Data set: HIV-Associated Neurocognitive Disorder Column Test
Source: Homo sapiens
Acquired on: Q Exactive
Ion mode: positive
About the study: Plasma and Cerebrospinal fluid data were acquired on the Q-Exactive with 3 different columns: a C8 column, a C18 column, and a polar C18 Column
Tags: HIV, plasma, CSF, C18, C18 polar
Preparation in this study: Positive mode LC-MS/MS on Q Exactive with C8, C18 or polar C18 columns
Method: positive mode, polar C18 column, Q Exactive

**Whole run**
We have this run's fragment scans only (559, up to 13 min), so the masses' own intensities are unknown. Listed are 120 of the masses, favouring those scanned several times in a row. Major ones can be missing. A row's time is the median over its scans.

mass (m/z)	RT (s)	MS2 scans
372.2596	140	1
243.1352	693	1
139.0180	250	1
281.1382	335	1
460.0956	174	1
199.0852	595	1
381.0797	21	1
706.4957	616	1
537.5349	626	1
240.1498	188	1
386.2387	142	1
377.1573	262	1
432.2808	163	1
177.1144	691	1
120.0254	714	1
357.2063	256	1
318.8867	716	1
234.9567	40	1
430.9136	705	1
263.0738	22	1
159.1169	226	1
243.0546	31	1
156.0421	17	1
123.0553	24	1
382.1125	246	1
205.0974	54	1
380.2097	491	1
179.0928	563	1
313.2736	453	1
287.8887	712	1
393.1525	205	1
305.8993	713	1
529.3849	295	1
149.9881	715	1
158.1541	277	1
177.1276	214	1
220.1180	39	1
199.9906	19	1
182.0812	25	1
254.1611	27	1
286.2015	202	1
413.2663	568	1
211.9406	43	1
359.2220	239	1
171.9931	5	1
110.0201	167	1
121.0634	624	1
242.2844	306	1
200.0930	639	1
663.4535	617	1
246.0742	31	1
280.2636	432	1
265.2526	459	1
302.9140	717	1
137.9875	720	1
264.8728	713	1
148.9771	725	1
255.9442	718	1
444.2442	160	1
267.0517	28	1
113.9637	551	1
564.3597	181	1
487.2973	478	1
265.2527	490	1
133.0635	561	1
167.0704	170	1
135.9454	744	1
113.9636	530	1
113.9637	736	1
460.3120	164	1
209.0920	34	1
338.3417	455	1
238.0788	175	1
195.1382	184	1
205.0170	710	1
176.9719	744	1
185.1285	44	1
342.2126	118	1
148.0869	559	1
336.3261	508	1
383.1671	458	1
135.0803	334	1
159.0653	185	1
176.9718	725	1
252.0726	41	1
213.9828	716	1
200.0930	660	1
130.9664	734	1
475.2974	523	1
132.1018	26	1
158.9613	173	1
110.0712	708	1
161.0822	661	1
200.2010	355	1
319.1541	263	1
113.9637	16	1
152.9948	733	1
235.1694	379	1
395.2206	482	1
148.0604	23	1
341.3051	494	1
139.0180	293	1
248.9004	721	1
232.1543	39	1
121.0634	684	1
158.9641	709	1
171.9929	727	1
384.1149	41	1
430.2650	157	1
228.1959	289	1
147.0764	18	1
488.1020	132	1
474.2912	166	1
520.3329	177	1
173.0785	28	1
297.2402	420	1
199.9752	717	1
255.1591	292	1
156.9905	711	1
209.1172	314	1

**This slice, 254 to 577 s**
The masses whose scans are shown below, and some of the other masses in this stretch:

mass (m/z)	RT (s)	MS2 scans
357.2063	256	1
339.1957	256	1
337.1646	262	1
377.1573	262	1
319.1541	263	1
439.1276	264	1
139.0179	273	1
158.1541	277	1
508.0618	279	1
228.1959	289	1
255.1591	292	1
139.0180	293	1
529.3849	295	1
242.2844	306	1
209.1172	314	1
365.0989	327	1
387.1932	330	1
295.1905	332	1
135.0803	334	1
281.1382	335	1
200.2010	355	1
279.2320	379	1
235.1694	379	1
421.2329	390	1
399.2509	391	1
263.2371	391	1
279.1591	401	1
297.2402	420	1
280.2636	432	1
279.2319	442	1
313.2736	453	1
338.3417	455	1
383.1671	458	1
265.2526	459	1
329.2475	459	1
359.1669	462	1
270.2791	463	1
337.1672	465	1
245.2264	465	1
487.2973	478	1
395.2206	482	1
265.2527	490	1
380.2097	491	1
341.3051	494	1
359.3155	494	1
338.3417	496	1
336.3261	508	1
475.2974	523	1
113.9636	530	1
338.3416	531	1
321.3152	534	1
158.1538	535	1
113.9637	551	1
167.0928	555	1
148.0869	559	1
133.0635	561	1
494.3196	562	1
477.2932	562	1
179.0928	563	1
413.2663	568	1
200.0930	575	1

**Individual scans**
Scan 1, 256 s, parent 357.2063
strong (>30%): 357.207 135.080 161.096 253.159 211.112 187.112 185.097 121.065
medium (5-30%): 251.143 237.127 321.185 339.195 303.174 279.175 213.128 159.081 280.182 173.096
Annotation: Ion formula C22H29O4+; adduct and structure open. Likely class: Steroids and steroid derivatives.
Peak assignments:
  357.207 C22H29O4+ (precursor)
  339.195 C22H27O3+
  321.185 C22H25O2+
  303.174 C22H23O+
  280.182 C20H24O+•
  279.175 C20H23O+
  253.159 C18H21O+
  251.143 C18H19O+
  237.127 C17H17O+
  213.128 C15H17O+
  211.112 C15H15O+
  187.112 C13H15O+
  185.097 C13H13O+
  173.096 C12H13O+
  161.096 C11H13O+
  159.081 C11H11O+
  135.080 C9H11O+
  121.065 C8H9O+

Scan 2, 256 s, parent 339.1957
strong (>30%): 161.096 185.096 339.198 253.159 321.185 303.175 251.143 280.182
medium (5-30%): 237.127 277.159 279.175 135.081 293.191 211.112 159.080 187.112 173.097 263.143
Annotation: Ion formula C22H27O3+; adduct and structure open.
Peak assignments:
  339.198 C22H27O3+ (precursor)
  321.185 C22H25O2+
  303.175 C22H23O+
  293.191 C21H25O+
  280.182 C20H24O+•
  279.175 C20H23O+
  277.159 C20H21O+
  263.143 C19H19O+
  253.159 C18H21O+
  251.143 C18H19O+
  237.127 C17H17O+
  211.112 C15H15O+
  187.112 C13H15O+
  185.096 C13H13O+
  173.097 C12H13O+
  161.096 C11H13O+
  159.080 C11H11O+
  135.081 C9H11O+

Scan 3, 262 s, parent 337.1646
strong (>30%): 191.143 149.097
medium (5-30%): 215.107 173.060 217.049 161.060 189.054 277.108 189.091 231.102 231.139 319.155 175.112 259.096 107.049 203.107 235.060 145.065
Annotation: C18H25O6+; most likely C18H24O6 as [M+H]+. No structure assigned.
Peak assignments:
  319.155 C18H23O5+
  277.108 C15H17O5+
  259.096 C15H15O4+
  235.060 C12H11O5+
  231.139 C15H19O2+
  231.102 C14H15O3+
  215.107 C14H15O2+
  203.107 C13H15O2+
  191.143 C13H19O+
  189.091 C12H13O2+
  189.054 C11H9O3+
  175.112 C12H15O+
  173.060 C11H9O2+
  161.060 C10H9O2+
  149.097 C10H13O+
  145.065 C10H9O+
  107.049 C7H7O+

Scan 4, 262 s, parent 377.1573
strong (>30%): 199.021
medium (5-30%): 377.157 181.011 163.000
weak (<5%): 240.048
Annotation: C18H26NaO7+; most likely C18H26O7 as [M+Na]+. No structure assigned.
Possible structures for C18H26O7 [M+Na]+ (probability):
  Propofol .beta.-Glucuronide, CC(C)c1cccc(C(C)C)c1OC1OC(C(=O)O)C(O)C(O)C1O 22%
  something else 78%
Peak assignments:
  377.157 C18H26NaO7+ (precursor)
  199.021 C6H8NaO6+
  181.011 C6H6NaO5+
  163.000 C6H4NaO4+

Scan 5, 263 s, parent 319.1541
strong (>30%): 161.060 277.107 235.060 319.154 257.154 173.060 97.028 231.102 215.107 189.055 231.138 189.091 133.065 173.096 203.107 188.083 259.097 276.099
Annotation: Comes out with scan 3, and together they fit one molecule, C18H24O6, as [M+H]+ there and [M+H-H2O]+ here. So this ion is probably C18H23O5+.
Peak assignments:
  319.154 C18H23O5+ (precursor)
  277.107 C15H17O5+
  276.099 C15H16O5+•
  259.097 C15H15O4+
  257.154 C17H21O2+
  235.060 C12H11O5+
  231.138 C15H19O2+
  231.102 C14H15O3+
  215.107 C14H15O2+
  203.107 C13H15O2+
  189.091 C12H13O2+
  189.055 C11H9O3+
  188.083 C12H12O2+•
  173.096 C12H13O+
  173.060 C11H9O2+
  161.060 C10H9O2+
  133.065 C9H9O+
  97.028 C5H5O2+

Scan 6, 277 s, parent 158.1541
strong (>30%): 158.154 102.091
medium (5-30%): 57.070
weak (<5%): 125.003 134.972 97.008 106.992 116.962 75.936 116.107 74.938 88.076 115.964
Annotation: C9H20NO+; most likely C9H19NO as [M+H]+. No structure assigned.
Peak assignments:
  158.154 C9H20NO+ (precursor)
  102.091 C5H12NO+
  57.070 C4H9+

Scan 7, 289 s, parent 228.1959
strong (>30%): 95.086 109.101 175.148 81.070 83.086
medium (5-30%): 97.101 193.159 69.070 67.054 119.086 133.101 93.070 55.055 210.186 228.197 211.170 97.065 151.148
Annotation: Ion formula C13H26NO2+; adduct and structure open. Likely class: Fatty Acyls.
Peak assignments:
  228.197 C13H26NO2+ (precursor)
  211.170 C13H23O2+
  210.186 C13H24NO+
  193.159 C13H21O+
  175.148 C13H19+
  151.148 C11H19+
  133.101 C10H13+
  119.086 C9H11+
  109.101 C8H13+
  97.101 C7H13+
  97.065 C6H9O+
  95.086 C7H11+
  93.070 C7H9+
  83.086 C6H11+
  81.070 C6H9+
  69.070 C5H9+
  67.054 C5H7+
  55.055 C4H7+

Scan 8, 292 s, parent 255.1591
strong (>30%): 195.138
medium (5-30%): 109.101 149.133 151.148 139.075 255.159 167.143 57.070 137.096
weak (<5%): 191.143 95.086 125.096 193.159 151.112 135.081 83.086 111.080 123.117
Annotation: Ion formula C14H23O4+; adduct and structure open.
Peak assignments:
  255.159 C14H23O4+ (precursor)
  195.138 C12H19O2+
  191.143 C13H19O+
  167.143 C11H19O+
  151.148 C11H19+
  149.133 C11H17+
  139.075 C8H11O2+
  137.096 C9H13O+
  125.096 C8H13O+
  109.101 C8H13+
  95.086 C7H11+
  57.070 C4H9+

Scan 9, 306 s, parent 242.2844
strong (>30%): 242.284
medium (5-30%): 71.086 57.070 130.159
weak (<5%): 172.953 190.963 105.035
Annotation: Ion formula C16H36N+; adduct and structure open.
Peak assignments:
  242.284 C16H36N+ (precursor)
  130.159 C8H20N+
  71.086 C5H11+
  57.070 C4H9+

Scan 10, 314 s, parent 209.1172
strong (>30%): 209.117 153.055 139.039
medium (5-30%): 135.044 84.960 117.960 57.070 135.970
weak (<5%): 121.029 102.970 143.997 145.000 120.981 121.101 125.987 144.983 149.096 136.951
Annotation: Ion formula C12H17O3+; adduct and structure open.
Possible structures for C12H16O3 [M+H]+ (probability):
  1-(2,4-dihydroxyphenyl)-3-methylpentan-1-one, CCC(C)CC(=O)c1ccc(O)cc1O 14%
  1-(2,4-dihydroxyphenyl)-3,3-dimethylbutan-1-one, CC(C)(C)CC(=O)c1ccc(O)cc1O 3%
  something else 83%
Peak assignments:
  209.117 C12H17O3+ (precursor)
  153.055 C8H9O3+
  149.096 C10H13O+
  139.039 C7H7O3+
  135.044 C8H7O2+
  121.101 C9H13+
  121.029 C7H5O2+
  57.070 C4H9+

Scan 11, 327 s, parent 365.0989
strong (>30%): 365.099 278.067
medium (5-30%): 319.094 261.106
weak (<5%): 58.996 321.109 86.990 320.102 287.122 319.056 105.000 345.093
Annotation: C17H21N2O3S2+; most likely C17H20N2O3S2 as [M+H]+. No structure assigned.
Peak assignments:
  365.099 C17H21N2O3S2+ (precursor)
  321.109 C16H21N2OS2+
  319.094 C16H19N2OS2+
  287.122 C16H19N2OS+
  278.067 C14H16NOS2+
  261.106 C14H17N2OS+
  86.990 C3H3OS+
  58.996 C2H3S+

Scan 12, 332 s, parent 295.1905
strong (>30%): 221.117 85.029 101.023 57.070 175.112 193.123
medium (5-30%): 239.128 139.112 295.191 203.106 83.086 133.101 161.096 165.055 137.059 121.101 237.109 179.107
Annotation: C17H27O4+; most likely C17H26O4 as [M+H]+. No structure assigned.
Peak assignments:
  295.191 C17H27O4+ (precursor)
  239.128 C13H19O4+
  221.117 C13H17O3+
  193.123 C12H17O2+
  179.107 C11H15O2+
  175.112 C12H15O+
  165.055 C9H9O3+
  161.096 C11H13O+
  139.112 C9H15O+
  137.059 C8H9O2+
  133.101 C10H13+
  121.101 C9H13+
  101.023 C4H5O3+
  85.029 C4H5O2+
  83.086 C6H11+
  57.070 C4H9+

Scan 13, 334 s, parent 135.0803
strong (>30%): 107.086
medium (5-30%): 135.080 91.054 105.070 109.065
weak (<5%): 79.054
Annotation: Ion formula C9H11O+; adduct and structure open. Likely class: Benzene and substituted derivatives.
Peak assignments:
  135.080 C9H11O+ (precursor)
  109.065 C7H9O+
  107.086 C8H11+
  105.070 C8H9+
  91.054 C7H7+

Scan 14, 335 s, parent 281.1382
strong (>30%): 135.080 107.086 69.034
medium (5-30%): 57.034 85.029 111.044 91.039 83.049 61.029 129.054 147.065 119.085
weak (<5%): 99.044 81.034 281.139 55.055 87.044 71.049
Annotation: Ion formula C15H21O5+; adduct and structure open.
Possible structures for C15H22O6 [M+H-H2O]+ (probability):
  Cc1ccc(C2OC(CO)C(O)C(C(O)CO)O2)cc1C 27%
  Cc1ccc(C2OCC(O)C(C(O)C(O)CO)O2)cc1C 9%
  Cc1ccc(C2OCC(O)C(C(O)C(O)CO)O2)c(C)c1 7%
  something else 57%
Peak assignments:
  281.139 C15H21O5+ (precursor)
  147.065 C6H11O4+
  135.080 C9H11O+
  129.054 C6H9O3+
  119.085 C9H11+
  111.044 C6H7O2+
  107.086 C8H11+
  99.044 C5H7O2+
  91.039 C3H7O3+
  85.029 C4H5O2+
  83.049 C5H7O+
  69.034 C4H5O+
  61.029 C2H5O2+
  57.034 C3H5O+

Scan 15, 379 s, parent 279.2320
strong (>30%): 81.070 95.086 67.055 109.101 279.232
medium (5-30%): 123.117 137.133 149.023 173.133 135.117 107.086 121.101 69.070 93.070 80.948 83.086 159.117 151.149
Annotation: Ion formula C18H31O2+; adduct and structure open.
Peak assignments:
  279.232 C18H31O2+ (precursor)
  151.149 C11H19+
  137.133 C10H17+
  135.117 C10H15+
  123.117 C9H15+
  121.101 C9H13+
  109.101 C8H13+
  107.086 C8H11+
  95.086 C7H11+
  93.070 C7H9+
  83.086 C6H11+
  81.070 C6H9+
  69.070 C5H9+
  67.055 C5H7+

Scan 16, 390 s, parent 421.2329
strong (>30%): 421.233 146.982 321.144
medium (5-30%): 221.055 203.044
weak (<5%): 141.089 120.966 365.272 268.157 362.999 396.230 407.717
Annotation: C18H39NaO7P+; most likely C18H39O7P as [M+Na]+. No structure assigned. Likely class: Organic phosphoric acids and derivatives.
Possible structures for C18H39O7P [M+Na]+ (probability):
  Tri(butoxyethyl)phosphate, CCCCOCCOP(=O)(OCCOCCCC)OCCOCCCC 17%
  something else 83%
Peak assignments:
  421.233 C18H39NaO7P+ (precursor)
  321.144 C12H27NaO6P+
  221.055 C6H15NaO5P+
  203.044 C6H13NaO4P+
  146.982 C2H5NaO4P+
  141.089 C6H14NaO2+

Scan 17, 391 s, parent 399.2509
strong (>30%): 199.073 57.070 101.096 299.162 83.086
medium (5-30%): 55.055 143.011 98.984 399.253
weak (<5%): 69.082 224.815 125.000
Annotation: Comes out with scan 16, and together they fit one molecule, C18H39O7P, as [M+Na]+ there and [M+H]+ here. Best structure, with high confidence: Tri(butoxyethyl)phosphate, CCCCOCCOP(=O)(OCCOCCCC)OCCOCCCC (C18H39O7P, [M+H]+).
Possible structures for C18H39O7P [M+H]+ (probability):
  Tri(butoxyethyl)phosphate, CCCCOCCOP(=O)(OCCOCCCC)OCCOCCCC 97%
  something else 3%
Peak assignments:
  399.253 C18H40O7P+ (precursor)
  299.162 C12H28O6P+ (piece *OP(=O)(OCCOCCCC)OCCOCCCC)
  199.073 C6H16O5P+
  143.011 C2H8O5P+
  101.096 C6H13O+ (piece *CCOCCCC)
  98.984 H4O4P+
  83.086 C6H11+
  57.070 C4H9+ (piece *CCCC)
  55.055 C4H7+

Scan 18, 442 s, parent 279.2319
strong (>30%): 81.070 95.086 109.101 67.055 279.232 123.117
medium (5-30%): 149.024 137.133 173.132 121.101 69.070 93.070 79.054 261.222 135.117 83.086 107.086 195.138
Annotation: Ion formula C18H31O2+; adduct and structure open.
Peak assignments:
  279.232 C18H31O2+ (precursor)
  261.222 C18H29O+
  195.138 C12H19O2+
  137.133 C10H17+
  135.117 C10H15+
  123.117 C9H15+
  121.101 C9H13+
  109.101 C8H13+
  107.086 C8H11+
  95.086 C7H11+
  93.070 C7H9+
  83.086 C6H11+
  81.070 C6H9+
  79.054 C6H7+
  69.070 C5H9+
  67.055 C5H7+

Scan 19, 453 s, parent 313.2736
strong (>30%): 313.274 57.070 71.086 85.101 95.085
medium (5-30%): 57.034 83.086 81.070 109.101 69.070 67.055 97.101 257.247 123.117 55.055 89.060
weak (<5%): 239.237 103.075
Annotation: Ion formula C19H37O3+; adduct and structure open. Likely class: Glycerolipids.
Peak assignments:
  313.274 C19H37O3+ (precursor)
  257.247 C16H33O2+
  239.237 C16H31O+
  123.117 C9H15+
  109.101 C8H13+
  103.075 C5H11O2+
  97.101 C7H13+
  95.085 C7H11+
  85.101 C6H13+
  83.086 C6H11+
  81.070 C6H9+
  71.086 C5H11+
  69.070 C5H9+
  67.055 C5H7+
  57.070 C4H9+
  57.034 C3H5O+
  55.055 C4H7+

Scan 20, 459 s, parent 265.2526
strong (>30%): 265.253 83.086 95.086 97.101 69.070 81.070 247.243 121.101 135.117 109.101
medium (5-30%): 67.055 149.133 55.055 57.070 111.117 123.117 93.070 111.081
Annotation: Ion formula C18H33O+; adduct and structure open.
Peak assignments:
  265.253 C18H33O+ (precursor)
  247.243 C18H31+
  149.133 C11H17+
  135.117 C10H15+
  123.117 C9H15+
  121.101 C9H13+
  111.117 C8H15+
  111.081 C7H11O+
  109.101 C8H13+
  97.101 C7H13+
  95.086 C7H11+
  93.070 C7H9+
  83.086 C6H11+
  81.070 C6H9+
  69.070 C5H9+
  67.055 C5H7+
  57.070 C4H9+
  55.055 C4H7+

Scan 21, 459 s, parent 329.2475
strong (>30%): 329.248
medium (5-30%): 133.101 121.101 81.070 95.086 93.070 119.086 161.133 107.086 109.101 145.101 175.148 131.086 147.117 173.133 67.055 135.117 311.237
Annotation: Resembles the [M+H-H2O]+ spectrum of FA 20:4;O (m/z 303.2319); the precursor differs by +C2H2. Ion formula C22H33O2+. Likely change: C2H2 more (two carbons and a double bond). The formula is firmer than the structure.
Peak assignments:
  329.248 C22H33O2+ (precursor)
  311.237 C22H31O+
  175.148 C13H19+
  173.133 C13H17+
  161.133 C12H17+
  147.117 C11H15+
  145.101 C11H13+
  135.117 C10H15+
  133.101 C10H13+
  131.086 C10H11+
  121.101 C9H13+
  119.086 C9H11+
  109.101 C8H13+
  107.086 C8H11+
  95.086 C7H11+
  93.070 C7H9+
  81.070 C6H9+
  67.055 C5H7+

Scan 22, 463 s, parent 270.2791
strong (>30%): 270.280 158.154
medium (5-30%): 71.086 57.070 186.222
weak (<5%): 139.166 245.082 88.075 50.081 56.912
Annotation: C17H36NO+; most likely C17H35NO as [M+H]+. No structure assigned.
Possible structures for C17H35NO [M+H]+ (probability):
  N,N-bis(2-ethylhexyl)formamide, CCCCC(CC)CN(C=O)CC(CC)CCCC 28%
  N,N-dioctylformamide, CCCCCCCCN(C=O)CCCCCCCC 6%
  N-octylnonanamide, CCCCCCCCNC(=O)CCCCCCCC 4%
  something else 62%
Peak assignments:
  270.280 C17H36NO+ (precursor)
  186.222 C12H28N+
  158.154 C9H20NO+
  88.075 C4H10NO+
  71.086 C5H11+
  57.070 C4H9+

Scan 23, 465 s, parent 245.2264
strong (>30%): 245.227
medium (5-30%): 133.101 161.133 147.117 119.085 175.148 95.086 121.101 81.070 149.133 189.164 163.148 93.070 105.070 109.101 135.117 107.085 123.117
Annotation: Ion formula C18H29+; adduct and structure open.
Peak assignments:
  245.227 C18H29+ (precursor)
  189.164 C14H21+
  175.148 C13H19+
  163.148 C12H19+
  161.133 C12H17+
  149.133 C11H17+
  147.117 C11H15+
  135.117 C10H15+
  133.101 C10H13+
  123.117 C9H15+
  121.101 C9H13+
  119.085 C9H11+
  109.101 C8H13+
  107.085 C8H11+
  105.070 C8H9+
  95.086 C7H11+
  93.070 C7H9+
  81.070 C6H9+

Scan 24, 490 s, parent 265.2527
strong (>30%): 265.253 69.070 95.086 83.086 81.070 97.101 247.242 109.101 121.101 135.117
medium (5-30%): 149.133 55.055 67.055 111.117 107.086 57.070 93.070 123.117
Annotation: Lipid FA 18:1 (C18H34O2, [M+H-H2O]+), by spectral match.
Peak assignments:
  265.253 C18H33O+ (precursor)
  247.242 C18H31+
  149.133 C11H17+
  135.117 C10H15+
  123.117 C9H15+
  121.101 C9H13+
  111.117 C8H15+
  109.101 C8H13+
  107.086 C8H11+
  97.101 C7H13+
  95.086 C7H11+
  93.070 C7H9+
  83.086 C6H11+
  81.070 C6H9+
  69.070 C5H9+
  67.055 C5H7+
  57.070 C4H9+
  55.055 C4H7+

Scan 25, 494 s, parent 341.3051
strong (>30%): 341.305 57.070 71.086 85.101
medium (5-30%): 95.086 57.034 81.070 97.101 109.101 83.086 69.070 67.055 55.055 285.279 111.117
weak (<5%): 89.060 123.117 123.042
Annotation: Ion formula C21H41O3+; adduct and structure open.
Peak assignments:
  341.305 C21H41O3+ (precursor)
  285.279 C18H37O2+
  123.117 C9H15+
  111.117 C8H15+
  109.101 C8H13+
  97.101 C7H13+
  95.086 C7H11+
  85.101 C6H13+
  83.086 C6H11+
  81.070 C6H9+
  71.086 C5H11+
  69.070 C5H9+
  67.055 C5H7+
  57.070 C4H9+
  57.034 C3H5O+
  55.055 C4H7+

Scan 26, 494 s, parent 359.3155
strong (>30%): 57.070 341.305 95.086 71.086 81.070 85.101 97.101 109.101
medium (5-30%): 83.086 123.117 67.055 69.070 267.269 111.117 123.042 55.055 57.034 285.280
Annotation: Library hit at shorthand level: MG 18:0 | C21H42O4 | [M+H]+.
Peak assignments:
  341.305 C21H41O3+
  285.280 C18H37O2+
  267.269 C18H35O+
  123.117 C9H15+
  111.117 C8H15+
  109.101 C8H13+
  97.101 C7H13+
  95.086 C7H11+
  85.101 C6H13+
  83.086 C6H11+
  81.070 C6H9+
  71.086 C5H11+
  69.070 C5H9+
  67.055 C5H7+
  57.070 C4H9+
  57.034 C3H5O+
  55.055 C4H7+

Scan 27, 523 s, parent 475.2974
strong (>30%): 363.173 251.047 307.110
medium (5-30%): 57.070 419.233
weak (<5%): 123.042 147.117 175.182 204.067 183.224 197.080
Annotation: C28H44O4P+; most likely C28H43O4P as [M+H]+. No structure assigned.
Possible structures for C28H43O4P [M+H]+ (probability):
  bis(2,4-ditert-butylphenyl) hydrogen phosphate, CC(C)(C)c1ccc(OP(=O)(O)Oc2ccc(C(C)(C)C)cc2C(C)(C)C)c(C(C)(C)C)c1 35%
  something else 65%
Peak assignments:
  363.173 C20H28O4P+
  307.110 C16H20O4P+
  251.047 C12H12O4P+
  57.070 C4H9+

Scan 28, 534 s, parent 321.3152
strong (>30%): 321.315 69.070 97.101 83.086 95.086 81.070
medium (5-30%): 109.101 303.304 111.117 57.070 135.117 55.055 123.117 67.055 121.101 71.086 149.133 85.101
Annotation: Ion formula C22H41O+; adduct and structure open.
Peak assignments:
  321.315 C22H41O+ (precursor)
  303.304 C22H39+
  149.133 C11H17+
  135.117 C10H15+
  123.117 C9H15+
  121.101 C9H13+
  111.117 C8H15+
  109.101 C8H13+
  97.101 C7H13+
  95.086 C7H11+
  85.101 C6H13+
  83.086 C6H11+
  81.070 C6H9+
  71.086 C5H11+
  69.070 C5H9+
  67.055 C5H7+
  57.070 C4H9+
  55.055 C4H7+

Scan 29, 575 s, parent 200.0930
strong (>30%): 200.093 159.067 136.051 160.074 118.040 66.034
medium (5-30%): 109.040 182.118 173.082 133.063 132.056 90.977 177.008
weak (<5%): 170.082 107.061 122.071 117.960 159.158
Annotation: Ion formula C10H10N5+; adduct and structure open.
Peak assignments:
  200.093 C10H10N5+ (precursor)
  173.082 C9H9N4+
  160.074 C8H8N4+•
  159.067 C8H7N4+
  133.063 C7H7N3+•
  132.056 C7H6N3+
  122.071 C6H8N3+
  118.040 C6H4N3+
  107.061 C6H7N2+
  66.034 C4H4N+

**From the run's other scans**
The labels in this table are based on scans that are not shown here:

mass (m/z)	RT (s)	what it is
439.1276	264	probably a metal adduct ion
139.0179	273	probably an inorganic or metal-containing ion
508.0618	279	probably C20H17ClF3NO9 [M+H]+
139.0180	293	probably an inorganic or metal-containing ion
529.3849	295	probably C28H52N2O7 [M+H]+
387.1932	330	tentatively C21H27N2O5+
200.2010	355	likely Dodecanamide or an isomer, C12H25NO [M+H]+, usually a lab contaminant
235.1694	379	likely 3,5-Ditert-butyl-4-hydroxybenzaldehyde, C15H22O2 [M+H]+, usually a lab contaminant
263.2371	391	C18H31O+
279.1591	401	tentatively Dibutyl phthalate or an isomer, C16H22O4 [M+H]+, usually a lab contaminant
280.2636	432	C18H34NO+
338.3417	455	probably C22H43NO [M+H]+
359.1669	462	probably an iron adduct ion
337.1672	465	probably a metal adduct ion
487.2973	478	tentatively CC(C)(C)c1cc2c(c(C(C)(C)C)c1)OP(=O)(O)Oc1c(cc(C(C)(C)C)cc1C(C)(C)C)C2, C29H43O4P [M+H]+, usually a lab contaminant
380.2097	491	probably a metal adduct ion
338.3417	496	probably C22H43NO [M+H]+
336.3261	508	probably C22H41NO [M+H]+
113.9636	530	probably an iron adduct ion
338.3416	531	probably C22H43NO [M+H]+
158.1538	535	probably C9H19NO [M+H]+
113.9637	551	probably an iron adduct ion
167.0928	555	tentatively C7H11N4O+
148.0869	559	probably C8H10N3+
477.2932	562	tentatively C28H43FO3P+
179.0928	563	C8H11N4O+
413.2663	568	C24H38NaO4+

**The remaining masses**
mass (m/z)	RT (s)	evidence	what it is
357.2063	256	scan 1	C22H29O4+
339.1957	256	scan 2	C22H27O3+
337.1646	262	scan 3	probably C18H24O6 [M+H]+
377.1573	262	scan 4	probably C18H26O7 [M+Na]+
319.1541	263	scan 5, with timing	probably [M+H-H2O]+ of the molecule that gives 337.1646 (C18H24O6)
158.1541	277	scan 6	probably C9H19NO [M+H]+
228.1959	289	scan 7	C13H26NO2+
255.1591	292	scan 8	C14H23O4+
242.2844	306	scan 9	C16H36N+
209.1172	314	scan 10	C12H17O3+
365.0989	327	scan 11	probably C17H20N2O3S2 [M+H]+
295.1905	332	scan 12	probably C17H26O4 [M+H]+
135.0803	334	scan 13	C9H11O+
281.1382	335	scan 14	C15H21O5+
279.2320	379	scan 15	C18H31O2+
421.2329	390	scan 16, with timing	probably [M+Na]+ of the molecule that gives 399.2509 (Tri(butoxyethyl)phosphate), usually a lab contaminant
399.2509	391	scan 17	Tri(butoxyethyl)phosphate, C18H39O7P [M+H]+, usually a lab contaminant
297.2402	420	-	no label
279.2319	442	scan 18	C18H31O2+
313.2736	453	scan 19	C19H37O3+
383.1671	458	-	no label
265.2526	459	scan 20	C18H33O+
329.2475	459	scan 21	C22H33O2+
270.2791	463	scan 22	probably C17H35NO [M+H]+
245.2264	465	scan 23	C18H29+
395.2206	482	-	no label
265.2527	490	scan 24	putatively FA 18:1, C18H34O2 [M+H-H2O]+
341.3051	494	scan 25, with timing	probably [M+H-H2O]+ of the molecule that gives 359.3155 (putatively MG 18:0)
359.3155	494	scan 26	putatively MG 18:0, C21H42O4 [M+H]+
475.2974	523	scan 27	probably C28H43O4P [M+H]+
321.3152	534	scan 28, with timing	probably [M+H-NH3]+ of the molecule that gives 338.3416 (C22H43NO)
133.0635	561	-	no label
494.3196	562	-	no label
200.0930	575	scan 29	C10H10N5+

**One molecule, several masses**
- At 262 s, 2 masses probably come from one molecule, C18H24O6: 337.1646 [M+H]+ and 319.1541 [M+H-H2O]+.
- At 391 s, 2 masses probably come from one molecule, Tri(butoxyethyl)phosphate (C18H39O7P), usually a lab contaminant: 399.2509 [M+H]+ and 421.2329 [M+Na]+.
- At 494 s, 2 masses probably come from one molecule, putatively MG 18:0 (C21H42O4): 359.3155 [M+H]+ and 341.3051 [M+H-H2O]+.
- At 531 s, 2 masses probably come from one molecule, C22H43NO: 338.3416 [M+H]+ and 321.3152 [M+H-NH3]+.